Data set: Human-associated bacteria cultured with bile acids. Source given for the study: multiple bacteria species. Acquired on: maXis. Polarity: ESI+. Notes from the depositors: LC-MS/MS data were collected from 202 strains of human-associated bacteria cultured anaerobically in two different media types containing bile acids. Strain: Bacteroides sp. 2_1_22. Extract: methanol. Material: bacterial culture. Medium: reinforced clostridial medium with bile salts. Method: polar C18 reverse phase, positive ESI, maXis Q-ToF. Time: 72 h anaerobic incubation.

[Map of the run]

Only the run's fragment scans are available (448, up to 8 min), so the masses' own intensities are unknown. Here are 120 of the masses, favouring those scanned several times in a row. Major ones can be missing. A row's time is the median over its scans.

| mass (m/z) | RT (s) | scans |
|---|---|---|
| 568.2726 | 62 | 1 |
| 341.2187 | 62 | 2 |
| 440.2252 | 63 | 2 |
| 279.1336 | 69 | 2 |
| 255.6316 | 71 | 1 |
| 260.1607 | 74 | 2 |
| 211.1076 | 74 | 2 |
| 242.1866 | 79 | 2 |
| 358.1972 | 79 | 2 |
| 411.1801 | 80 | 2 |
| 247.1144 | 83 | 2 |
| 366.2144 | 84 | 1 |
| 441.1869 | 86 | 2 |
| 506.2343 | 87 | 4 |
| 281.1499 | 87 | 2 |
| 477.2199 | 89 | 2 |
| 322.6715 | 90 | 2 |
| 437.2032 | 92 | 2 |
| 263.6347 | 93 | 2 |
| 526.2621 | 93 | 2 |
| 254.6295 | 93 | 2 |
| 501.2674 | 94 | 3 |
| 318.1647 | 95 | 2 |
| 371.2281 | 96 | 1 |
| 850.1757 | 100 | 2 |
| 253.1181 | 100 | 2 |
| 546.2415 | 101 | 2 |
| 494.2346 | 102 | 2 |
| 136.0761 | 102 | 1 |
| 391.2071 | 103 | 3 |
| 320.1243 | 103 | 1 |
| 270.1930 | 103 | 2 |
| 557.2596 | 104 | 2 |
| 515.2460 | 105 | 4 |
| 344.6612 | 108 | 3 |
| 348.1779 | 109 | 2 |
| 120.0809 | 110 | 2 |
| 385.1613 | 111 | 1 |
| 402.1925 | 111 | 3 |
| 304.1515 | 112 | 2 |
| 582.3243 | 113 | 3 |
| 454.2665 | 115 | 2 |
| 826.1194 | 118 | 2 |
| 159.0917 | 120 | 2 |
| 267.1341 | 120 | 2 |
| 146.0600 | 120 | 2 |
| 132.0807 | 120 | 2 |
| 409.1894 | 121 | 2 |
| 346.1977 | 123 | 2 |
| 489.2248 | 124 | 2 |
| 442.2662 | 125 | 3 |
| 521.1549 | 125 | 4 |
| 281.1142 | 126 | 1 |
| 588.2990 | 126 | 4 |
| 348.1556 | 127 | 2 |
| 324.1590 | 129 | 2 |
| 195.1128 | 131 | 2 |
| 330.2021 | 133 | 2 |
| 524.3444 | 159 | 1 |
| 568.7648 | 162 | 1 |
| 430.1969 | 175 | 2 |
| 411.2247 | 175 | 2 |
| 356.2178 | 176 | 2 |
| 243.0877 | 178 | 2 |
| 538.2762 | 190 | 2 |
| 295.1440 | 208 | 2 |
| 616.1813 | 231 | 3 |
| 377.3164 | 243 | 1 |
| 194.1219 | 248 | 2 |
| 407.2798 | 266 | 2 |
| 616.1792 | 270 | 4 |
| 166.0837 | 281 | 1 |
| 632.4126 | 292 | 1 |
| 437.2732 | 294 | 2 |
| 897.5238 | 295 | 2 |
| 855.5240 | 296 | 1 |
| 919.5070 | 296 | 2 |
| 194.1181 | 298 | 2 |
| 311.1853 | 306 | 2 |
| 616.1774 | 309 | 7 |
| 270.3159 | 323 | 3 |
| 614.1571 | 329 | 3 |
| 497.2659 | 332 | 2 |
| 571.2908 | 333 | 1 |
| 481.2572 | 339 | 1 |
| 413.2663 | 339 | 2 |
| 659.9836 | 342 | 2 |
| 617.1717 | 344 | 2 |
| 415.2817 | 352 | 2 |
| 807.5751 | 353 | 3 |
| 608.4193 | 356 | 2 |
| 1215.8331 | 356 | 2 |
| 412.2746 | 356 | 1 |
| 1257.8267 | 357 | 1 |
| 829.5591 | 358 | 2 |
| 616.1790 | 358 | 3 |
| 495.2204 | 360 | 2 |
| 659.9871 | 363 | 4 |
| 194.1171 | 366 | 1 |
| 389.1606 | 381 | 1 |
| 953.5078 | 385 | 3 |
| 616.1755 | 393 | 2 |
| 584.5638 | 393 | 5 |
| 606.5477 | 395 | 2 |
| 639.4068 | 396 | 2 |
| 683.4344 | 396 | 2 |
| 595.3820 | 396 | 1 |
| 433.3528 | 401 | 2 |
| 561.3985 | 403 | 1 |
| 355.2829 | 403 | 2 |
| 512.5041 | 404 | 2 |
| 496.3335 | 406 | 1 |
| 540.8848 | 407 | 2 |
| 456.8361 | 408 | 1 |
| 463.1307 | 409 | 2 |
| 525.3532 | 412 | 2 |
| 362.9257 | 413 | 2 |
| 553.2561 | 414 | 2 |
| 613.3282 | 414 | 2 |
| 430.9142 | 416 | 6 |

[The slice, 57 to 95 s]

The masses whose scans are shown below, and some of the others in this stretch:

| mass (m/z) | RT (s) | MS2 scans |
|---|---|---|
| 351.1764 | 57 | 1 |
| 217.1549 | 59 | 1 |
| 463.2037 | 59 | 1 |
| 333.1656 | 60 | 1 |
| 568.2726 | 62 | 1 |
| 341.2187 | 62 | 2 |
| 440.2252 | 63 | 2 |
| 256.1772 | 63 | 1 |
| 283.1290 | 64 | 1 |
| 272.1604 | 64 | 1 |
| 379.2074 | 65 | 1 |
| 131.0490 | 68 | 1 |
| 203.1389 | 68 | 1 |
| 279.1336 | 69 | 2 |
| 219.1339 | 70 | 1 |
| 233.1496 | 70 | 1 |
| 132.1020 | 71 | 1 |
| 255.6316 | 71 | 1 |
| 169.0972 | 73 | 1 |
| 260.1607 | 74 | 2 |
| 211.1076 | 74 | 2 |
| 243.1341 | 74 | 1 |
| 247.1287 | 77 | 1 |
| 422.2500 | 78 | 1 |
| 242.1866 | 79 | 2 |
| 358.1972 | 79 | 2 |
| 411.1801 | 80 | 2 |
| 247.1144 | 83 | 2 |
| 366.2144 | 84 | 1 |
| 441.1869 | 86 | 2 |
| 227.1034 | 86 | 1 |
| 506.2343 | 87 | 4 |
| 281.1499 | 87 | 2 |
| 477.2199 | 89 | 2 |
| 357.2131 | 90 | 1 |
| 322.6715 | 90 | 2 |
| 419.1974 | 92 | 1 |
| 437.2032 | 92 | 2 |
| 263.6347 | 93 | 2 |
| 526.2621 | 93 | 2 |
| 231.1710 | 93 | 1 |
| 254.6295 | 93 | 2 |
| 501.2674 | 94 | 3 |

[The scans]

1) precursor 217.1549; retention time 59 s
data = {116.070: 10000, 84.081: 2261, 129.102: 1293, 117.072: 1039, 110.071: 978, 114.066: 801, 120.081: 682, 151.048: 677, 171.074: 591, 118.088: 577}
C10H21N2O3+; most likely C10H20N2O3 as [M+H]+. No structure assigned. This scan alone may not settle the call. (p = 0.80).
Peaks:
  84.081 C5H10N+
  116.070 C5H10NO2+
  120.081 C8H10N+
  129.102 C6H13N2O+
Candidates for C10H20N2O3 [M+H]+, with the chance of each:
  12% Lys-C4:0, CCCC(=O)NC(CCCCN)C(=O)O
  88% not listed

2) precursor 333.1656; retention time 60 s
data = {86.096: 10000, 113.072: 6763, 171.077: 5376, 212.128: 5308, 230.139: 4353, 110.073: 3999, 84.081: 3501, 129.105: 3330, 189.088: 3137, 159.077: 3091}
Best ion formula, uncertain: C14H25N2O7+. Another ion of the same compound would help confirm this. (p = 0.73).
Peaks:
  84.081 C5H10N+
  86.096 C5H12N+
  171.077 C7H11N2O3+
  212.128 C11H18NO3+
  230.139 C11H20NO4+

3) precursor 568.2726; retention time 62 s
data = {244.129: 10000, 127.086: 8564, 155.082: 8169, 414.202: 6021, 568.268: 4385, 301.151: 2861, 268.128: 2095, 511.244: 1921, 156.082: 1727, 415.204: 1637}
C24H38N7O9+; most likely C24H37N7O9 as [M+H]+. No structure assigned. (p = 0.90). Class: Polypeptides.
Peaks:
  127.086 C6H11N2O+
  155.082 C7H11N2O2+
  268.128 C12H18N3O4+
  301.151 C12H21N4O5+
  414.202 C22H28N3O5+
  568.268 C24H38N7O9+ (precursor)
Candidates for C24H37N7O9 [M+H]+, with the chance of each:
  11% NCC(=O)N1CCCC1C(=O)N1CC(O)CC1C(=O)NCC(=O)N1CCCC1C(=O)NC(CCC(N)=O)C(=O)O (in silico)
  89% not listed

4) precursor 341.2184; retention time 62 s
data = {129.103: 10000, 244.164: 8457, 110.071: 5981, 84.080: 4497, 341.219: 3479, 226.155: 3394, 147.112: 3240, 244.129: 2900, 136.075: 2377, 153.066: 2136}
C16H29N4O4+; most likely C16H28N4O4 as [M+H]+. No structure assigned. (p = 0.79).
Peaks:
  84.080 C5H10N+
  110.071 C5H8N3+
  129.103 C6H13N2O+
  136.075 C8H10NO+
  147.112 C6H15N2O2+
  153.066 C7H9N2O2+
  226.155 C11H20N3O2+
  244.129 C10H18N3O4+
  244.164 C11H22N3O3+
  341.219 C16H29N4O4+ (precursor)

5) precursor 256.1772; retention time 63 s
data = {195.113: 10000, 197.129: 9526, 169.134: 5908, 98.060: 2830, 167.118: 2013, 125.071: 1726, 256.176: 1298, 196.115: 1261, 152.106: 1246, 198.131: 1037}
Best ion formula, uncertain: C11H22N5O2+. (p = 0.67). Class: Carboxylic acids and derivatives.
Peaks:
  98.060 C5H8NO+
  125.071 C6H9N2O+
  152.106 C9H14NO+
  167.118 C9H15N2O+
  169.134 C9H17N2O+
  195.113 C10H15N2O2+
  197.129 C10H17N2O2+
  256.176 C11H22N5O2+ (precursor)
Candidates for C11H21N5O2 [M+H]+, with the chance of each:
  16% CC(C)C1NC(=O)C(CCCNC(=N)N)NC1=O (in silico)
  84% not listed

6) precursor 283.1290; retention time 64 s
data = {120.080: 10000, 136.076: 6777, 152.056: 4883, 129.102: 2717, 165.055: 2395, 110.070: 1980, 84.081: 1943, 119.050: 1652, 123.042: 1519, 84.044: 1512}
[M+H]+ of C13H18N2O5; a weak lead is Thr-Tyr, CC(O)C(N)C(=O)NC(Cc1ccc(O)cc1)C(=O)O or something close to it. (p = 0.51). Class: Carboxylic acids and derivatives.
Peaks:
  84.044 C4H6NO+
  84.081 C5H10N+
  119.050 C8H7O+
  120.080 C8H10N+
  129.102 C6H13N2O+
  136.076 C8H10NO+
  152.056 C4H10NO5+
  165.055 C9H9O3+
Candidates for C13H18N2O5 [M+H]+, with the chance of each:
  40% Thr-Tyr, CC(O)C(N)C(=O)NC(Cc1ccc(O)cc1)C(=O)O
  60% not listed

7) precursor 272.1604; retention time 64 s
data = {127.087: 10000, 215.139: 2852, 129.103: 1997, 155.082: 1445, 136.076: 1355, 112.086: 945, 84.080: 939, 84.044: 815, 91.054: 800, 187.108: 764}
[M+H]+ of C12H21N3O4; a weak lead is Gly-Pro-Val, CC(C)C(NC(=O)C1CCCN1C(=O)CN)C(=O)O or something close to it. (p = 0.65).
Peaks:
  84.044 C4H6NO+
  84.080 C5H10N+
  91.054 C7H7+
  112.086 C5H10N3+
  127.087 C6H11N2O+
  136.076 C8H10NO+
  155.082 C7H11N2O2+
  187.108 C8H15N2O3+
  215.139 C10H19N2O3+

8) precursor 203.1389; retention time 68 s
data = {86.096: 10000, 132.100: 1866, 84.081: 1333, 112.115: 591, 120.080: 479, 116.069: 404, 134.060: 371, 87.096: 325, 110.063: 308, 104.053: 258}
C9H19N2O3+; most likely C9H18N2O3 as [M+H]+. No structure assigned. This scan alone may not settle the call. (p = 0.71).
Peaks:
  84.081 C5H10N+
  86.096 C5H12N+
  120.080 C8H10N+
Candidates for C9H18N2O3 [M+H]+, with the chance of each:
  13% Ala-Ile, CCC(C)C(NC(=O)C(C)N)C(=O)O
  6% 2-(3-aminopropanoylamino)-3-methylpentanoic acid, CCC(C)C(NC(=O)CCN)C(=O)O
  4% Ala-Leu, CC(C)CC(NC(=O)C(C)N)C(=O)O
  77% not listed

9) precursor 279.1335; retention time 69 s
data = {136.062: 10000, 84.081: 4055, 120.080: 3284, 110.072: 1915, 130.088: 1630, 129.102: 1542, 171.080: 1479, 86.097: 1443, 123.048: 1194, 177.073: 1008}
[M+H]+ of C14H18N2O4; a weak lead is tyrosyl-proline, NC(Cc1ccc(O)cc1)C(=O)N1CCCC1C(=O)O or something close to it. This scan alone may not settle the call. (p = 0.69).
Peaks:
  84.081 C5H10N+
  86.097 C5H12N+
  120.080 C8H10N+
  129.102 C6H13N2O+
  136.062 C7H8N2O+•
  171.080 C12H11O+

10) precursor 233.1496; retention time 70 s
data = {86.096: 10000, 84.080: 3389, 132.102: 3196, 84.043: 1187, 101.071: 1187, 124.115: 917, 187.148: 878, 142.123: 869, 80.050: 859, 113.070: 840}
C10H21N2O4+; most likely C10H20N2O4 as [M+H]+. No structure assigned. (p = 0.77).
Peaks:
  80.050 C5H6N+
  84.080 C5H10N+
  86.096 C5H12N+
  101.071 C4H9N2O+
  113.070 C5H9N2O+
  132.102 C6H14NO2+
  142.123 C8H16NO+

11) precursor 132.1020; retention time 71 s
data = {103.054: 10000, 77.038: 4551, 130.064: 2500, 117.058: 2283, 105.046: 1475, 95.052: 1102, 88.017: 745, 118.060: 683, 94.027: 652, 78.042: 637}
Best ion formula, uncertain: C6H14NO2+. Possibly formed in the source. Some main peaks are unassigned, so the spectrum may be mixed.

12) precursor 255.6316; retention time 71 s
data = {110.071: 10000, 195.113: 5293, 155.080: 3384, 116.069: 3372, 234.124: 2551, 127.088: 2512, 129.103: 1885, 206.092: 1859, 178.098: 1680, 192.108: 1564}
Unknown.

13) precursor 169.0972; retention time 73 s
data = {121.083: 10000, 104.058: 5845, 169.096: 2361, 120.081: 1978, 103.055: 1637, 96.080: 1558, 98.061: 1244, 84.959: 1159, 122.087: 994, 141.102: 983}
Best ion formula, uncertain: C8H13N2O2+.

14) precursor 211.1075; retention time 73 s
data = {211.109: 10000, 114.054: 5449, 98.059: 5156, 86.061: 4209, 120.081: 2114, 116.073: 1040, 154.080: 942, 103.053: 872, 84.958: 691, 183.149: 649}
C10H15N2O3+; most likely C10H14N2O3 as [M+H]+. No structure assigned. (p = 0.78).
Peaks:
  86.061 C4H8NO+
  98.059 C5H8NO+
  103.053 C8H7+
  114.054 C5H8NO2+
  120.081 C8H10N+
  211.109 C10H15N2O3+ (precursor)
Candidates for C10H14N2O3 [M+H]+, with the chance of each:
  20% Cyclic-Pro-hyp, O=C1C2CC(O)CN2C(=O)C2CCCN12
  80% not listed

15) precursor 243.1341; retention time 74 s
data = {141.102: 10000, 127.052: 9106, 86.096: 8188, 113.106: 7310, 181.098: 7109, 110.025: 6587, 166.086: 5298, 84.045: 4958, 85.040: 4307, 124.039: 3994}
Best ion formula, uncertain: C11H19N2O4+. (p = 0.76).
Peaks:
  84.045 C4H6NO+
  85.040 C3H5N2O+
  86.096 C5H12N+
  124.039 C6H6NO2+
  141.102 C7H13N2O+
  166.086 C9H12NO2+

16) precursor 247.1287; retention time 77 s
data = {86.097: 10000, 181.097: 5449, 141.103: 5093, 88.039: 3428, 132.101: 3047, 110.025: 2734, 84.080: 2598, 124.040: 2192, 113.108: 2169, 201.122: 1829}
[M+H]+ of C10H18N2O5; probably aspartylleucine, CC(C)CC(NC(=O)C(N)CC(=O)O)C(=O)O or a near isomer. (p = 0.80). Class: Carboxylic acids and derivatives.
Peaks:
  84.080 C5H10N+
  86.097 C5H12N+
  88.039 C3H6NO2+
  113.108 C6H13N2+
  124.040 C6H6NO2+
  132.101 C6H14NO2+
  181.097 C9H13N2O2+
Candidates for C10H18N2O5 [M+H]+, with the chance of each:
  37% aspartylleucine, CC(C)CC(NC(=O)C(N)CC(=O)O)C(=O)O
  4% Asp-Ile, CCC(C)C(NC(=O)C(N)CC(=O)O)C(=O)O
  59% not listed

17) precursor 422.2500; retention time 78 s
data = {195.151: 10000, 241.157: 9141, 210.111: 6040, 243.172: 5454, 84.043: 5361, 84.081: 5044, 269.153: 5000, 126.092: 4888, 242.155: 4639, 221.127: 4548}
C18H36N3O8+; most likely C18H35N3O8 as [M+H]+. No structure assigned. This scan alone may not settle the call. (p = 0.74).
Peaks:
  84.043 C4H6NO+
  84.081 C5H10N+
  126.092 C7H12NO+
  210.111 C11H16NO3+
  242.155 C16H20NO+
  243.172 C12H23N2O3+

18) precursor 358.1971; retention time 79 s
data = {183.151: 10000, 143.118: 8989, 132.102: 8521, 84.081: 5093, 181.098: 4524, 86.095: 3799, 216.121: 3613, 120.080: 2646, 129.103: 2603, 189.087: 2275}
Best ion formula, uncertain: C16H28N3O6+. This scan alone may not settle the call. (p = 0.84).
Peaks:
  84.081 C5H10N+
  120.080 C8H10N+
  132.102 C6H14NO2+
  143.118 C7H15N2O+
  181.098 C9H13N2O2+
  189.087 C7H13N2O4+

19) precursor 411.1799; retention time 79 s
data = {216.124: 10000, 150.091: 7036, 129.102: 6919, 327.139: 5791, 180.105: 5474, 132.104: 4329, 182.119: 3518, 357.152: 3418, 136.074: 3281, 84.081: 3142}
C16H31N2O8S+; most likely C16H30N2O8S as [M+H]+. No structure assigned. This scan alone may not settle the call. (p = 0.83).
Peaks:
  84.081 C5H10N+
  129.102 C6H13N2O+
  150.091 C9H12NO+
  180.105 C7H18NO2S+
  216.124 C10H18NO4+
  327.139 C15H23N2O4S+
Candidates for C16H30N2O8S [M+H]+, with the chance of each:
  8% CSCCC(NC(=O)C(NCC(=O)C(O)C(O)C(O)CO)C(C)C)C(=O)O (in silico)
  3% CSCCC(NC(=O)C(NCC1(O)OCC(O)C(O)C1O)C(C)C)C(=O)O (in silico)
  89% not listed

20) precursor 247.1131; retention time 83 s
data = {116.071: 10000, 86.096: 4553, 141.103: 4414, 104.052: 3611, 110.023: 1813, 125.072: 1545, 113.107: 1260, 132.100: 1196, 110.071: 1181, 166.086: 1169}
Low-mass fragments fit 141.103 C7H13N2O+, 125.072 C6H9N2O+, 116.071 C5H10NO2+.

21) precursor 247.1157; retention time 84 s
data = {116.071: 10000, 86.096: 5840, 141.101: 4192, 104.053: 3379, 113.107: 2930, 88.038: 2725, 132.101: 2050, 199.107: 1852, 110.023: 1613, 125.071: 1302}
Low-mass fragments fit 116.071 C5H10NO2+, 113.107 C6H13N2+, 110.023 C5H4NO2+, 86.096 C5H12N+. Commonly read as 86.096 (leucine or isoleucine immonium), though other structures fit.

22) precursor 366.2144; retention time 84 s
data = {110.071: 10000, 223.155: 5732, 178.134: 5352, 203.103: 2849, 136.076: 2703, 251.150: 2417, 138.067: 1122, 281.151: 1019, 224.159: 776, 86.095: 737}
[M+H]+ of C17H27N5O4; a weak lead is CCC(C)C(NC(=O)C(N)Cc1cnc[nH]1)C(=O)N1CCCC1C(=O)O or something close to it. (p = 0.51). Class: Carboxylic acids and derivatives.
Peaks:
  110.071 C5H8N3+
  136.076 C8H10NO+
  138.067 C6H8N3O+
  178.134 C10H16N3+
  203.103 C8H15N2O4+
  223.155 C11H19N4O+
  251.150 C12H19N4O2+
Candidates for C17H27N5O4 [M+H]+, with the chance of each:
  11% CCC(C)C(NC(=O)C(N)Cc1cnc[nH]1)C(=O)N1CCCC1C(=O)O
  7% CC(C)CC(NC(=O)C(N)Cc1cnc[nH]1)C(=O)N1CCCC1C(=O)O
  82% not listed

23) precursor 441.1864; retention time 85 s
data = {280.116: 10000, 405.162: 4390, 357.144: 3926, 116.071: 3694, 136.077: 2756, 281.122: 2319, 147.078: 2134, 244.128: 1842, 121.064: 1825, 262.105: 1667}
Best ion formula, uncertain: C20H29N2O9+. (p = 0.52).
Peaks:
  116.071 C5H10NO2+
  121.064 C8H9O+
  357.144 C19H21N2O5+
Candidates for C20H28N2O9 [M+H]+, with the chance of each:
  8% O=C(CNC(Cc1ccc(O)cc1)C(=O)N1CCCC1C(=O)O)C(O)C(O)C(O)CO (in silico)
  4% O=C(O)C1CCCN1C(=O)C(Cc1ccc(O)cc1)NCC1(O)OC(CO)C(O)C1O (in silico)
  88% not listed

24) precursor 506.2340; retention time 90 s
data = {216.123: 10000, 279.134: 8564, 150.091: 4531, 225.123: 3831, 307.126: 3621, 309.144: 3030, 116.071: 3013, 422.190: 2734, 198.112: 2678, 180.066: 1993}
C21H36N3O11+; most likely C21H35N3O11 as [M+H]+. No structure assigned. (p = 0.76).
Peaks:
  116.071 C5H10NO2+
  150.091 C9H12NO+
  180.066 C9H10NO3+
  198.112 C10H16NO3+
  216.123 C10H18NO4+
  225.123 C11H17N2O3+
  279.134 C14H19N2O4+
  309.144 C15H21N2O5+
  422.190 C20H28N3O7+
Candidates for C21H35N3O11 [M+H]+, with the chance of each:
  13% CC(C)C(NCC(=O)C(O)C(O)C(O)CO)C(=O)NC(CCC(=O)O)C(=O)N1CCCC1C(=O)O (in silico)
  87% not listed

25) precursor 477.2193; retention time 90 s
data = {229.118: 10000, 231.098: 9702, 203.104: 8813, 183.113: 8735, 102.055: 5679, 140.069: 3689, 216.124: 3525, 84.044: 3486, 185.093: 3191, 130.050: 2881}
Probably not a sample metabolite as such: magnesium adduct ion, MgC15H39N3O10S+. (p = 0.54)

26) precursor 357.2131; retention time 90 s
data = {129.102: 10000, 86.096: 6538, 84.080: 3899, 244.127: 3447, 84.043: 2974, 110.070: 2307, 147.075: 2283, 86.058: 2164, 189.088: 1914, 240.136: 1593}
[M+H]+ of C16H28N4O5; a weak lead is Ile-Pro-Gln, CCC(C)C(N)C(=O)N1CCCC1C(=O)NC(CCC(N)=O)C(=O)O or something close to it. This scan alone may not settle the call. (p = 0.52).
Peaks:
  84.080 C5H10N+
  86.096 C5H12N+
  129.102 C6H13N2O+
Candidates for C16H28N4O5 [M+H]+, with the chance of each:
  35% Ile-Pro-Gln, CCC(C)C(N)C(=O)N1CCCC1C(=O)NC(CCC(N)=O)C(=O)O
  18% Leu-Pro-Gln, CC(C)CC(N)C(=O)N1CCCC1C(=O)NC(CCC(N)=O)C(=O)O
  47% not listed

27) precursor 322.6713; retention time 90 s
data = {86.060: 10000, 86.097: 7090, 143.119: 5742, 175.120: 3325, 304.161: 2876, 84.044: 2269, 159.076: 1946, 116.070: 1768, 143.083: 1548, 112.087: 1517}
Low-mass fragments fit 116.070 C5H10NO2+, 86.097 C5H12N+, 86.060 C4H8NO+, 84.044 C4H6NO+. Commonly read as 86.097 (leucine or isoleucine immonium), 84.044 (glutamate or glutamine fragment), though other structures fit.

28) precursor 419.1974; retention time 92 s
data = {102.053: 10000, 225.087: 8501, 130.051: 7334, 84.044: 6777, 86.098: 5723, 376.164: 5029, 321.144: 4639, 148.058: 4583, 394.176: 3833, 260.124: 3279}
Low-mass fragments fit 130.051 C5H8NO3+, 84.044 C4H6NO+. Commonly read as 84.044 (glutamate or glutamine fragment), though other structures fit.

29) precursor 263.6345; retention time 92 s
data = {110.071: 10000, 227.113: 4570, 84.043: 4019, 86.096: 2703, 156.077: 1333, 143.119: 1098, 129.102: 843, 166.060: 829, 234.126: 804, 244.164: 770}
Unknown.

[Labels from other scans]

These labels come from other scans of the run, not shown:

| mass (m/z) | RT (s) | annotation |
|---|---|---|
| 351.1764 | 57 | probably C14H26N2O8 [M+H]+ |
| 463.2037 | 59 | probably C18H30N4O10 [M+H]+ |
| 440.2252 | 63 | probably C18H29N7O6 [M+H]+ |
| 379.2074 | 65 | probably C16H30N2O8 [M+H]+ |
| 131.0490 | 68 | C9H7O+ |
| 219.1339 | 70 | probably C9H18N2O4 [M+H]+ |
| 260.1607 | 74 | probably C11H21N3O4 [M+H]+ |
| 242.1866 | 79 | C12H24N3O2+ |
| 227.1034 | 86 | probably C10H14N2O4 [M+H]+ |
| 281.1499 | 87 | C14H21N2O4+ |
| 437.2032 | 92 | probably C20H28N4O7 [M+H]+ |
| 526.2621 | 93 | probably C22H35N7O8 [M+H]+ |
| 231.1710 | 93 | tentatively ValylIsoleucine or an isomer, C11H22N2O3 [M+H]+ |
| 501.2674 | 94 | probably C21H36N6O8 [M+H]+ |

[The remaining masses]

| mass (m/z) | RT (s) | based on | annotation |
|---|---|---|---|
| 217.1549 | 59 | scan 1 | probably C10H20N2O3 [M+H]+ |
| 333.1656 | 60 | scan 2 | tentatively C14H25N2O7+ |
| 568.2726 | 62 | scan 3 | probably C24H37N7O9 [M+H]+ |
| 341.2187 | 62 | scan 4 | probably C16H28N4O4 [M+H]+ |
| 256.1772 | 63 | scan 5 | tentatively C11H22N5O2+ |
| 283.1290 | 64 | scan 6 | tentatively Thr-Tyr or an isomer, C13H18N2O5 [M+H]+ |
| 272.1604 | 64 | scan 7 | tentatively Gly-Pro-Val or an isomer, C12H21N3O4 [M+H]+ |
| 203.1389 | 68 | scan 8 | probably C9H18N2O3 [M+H]+ |
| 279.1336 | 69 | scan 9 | tentatively tyrosyl-proline or an isomer, C14H18N2O4 [M+H]+ |
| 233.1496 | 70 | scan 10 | probably C10H20N2O4 [M+H]+ |
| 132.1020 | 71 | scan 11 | tentatively C6H14NO2+ (the spectrum may be mixed) |
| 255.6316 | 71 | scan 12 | unlabelled |
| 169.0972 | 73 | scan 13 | tentatively C8H13N2O2+ |
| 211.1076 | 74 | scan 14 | probably C10H14N2O3 [M+H]+ |
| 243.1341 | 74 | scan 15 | tentatively C11H19N2O4+ |
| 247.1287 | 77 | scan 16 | likely aspartylleucine or an isomer, C10H18N2O5 [M+H]+ |
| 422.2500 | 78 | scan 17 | probably C18H35N3O8 [M+H]+ |
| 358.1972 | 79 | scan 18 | tentatively C16H28N3O6+ |
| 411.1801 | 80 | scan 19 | probably C16H30N2O8S [M+H]+ |
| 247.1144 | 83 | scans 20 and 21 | unlabelled |
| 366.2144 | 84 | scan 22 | tentatively CCC(C)C(NC(=O)C(N)Cc1cnc[nH]1)C(=O)N1CCCC1C(=O)O or an isomer, C17H27N5O4 [M+H]+ |
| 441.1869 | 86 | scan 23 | tentatively C20H29N2O9+ |
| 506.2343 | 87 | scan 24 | probably C21H35N3O11 [M+H]+ |
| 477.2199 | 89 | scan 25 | probably a magnesium adduct ion |
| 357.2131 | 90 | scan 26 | tentatively Ile-Pro-Gln or an isomer, C16H28N4O5 [M+H]+ |
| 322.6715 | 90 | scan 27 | unlabelled |
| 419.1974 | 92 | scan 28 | unlabelled |
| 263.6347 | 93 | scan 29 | unlabelled |
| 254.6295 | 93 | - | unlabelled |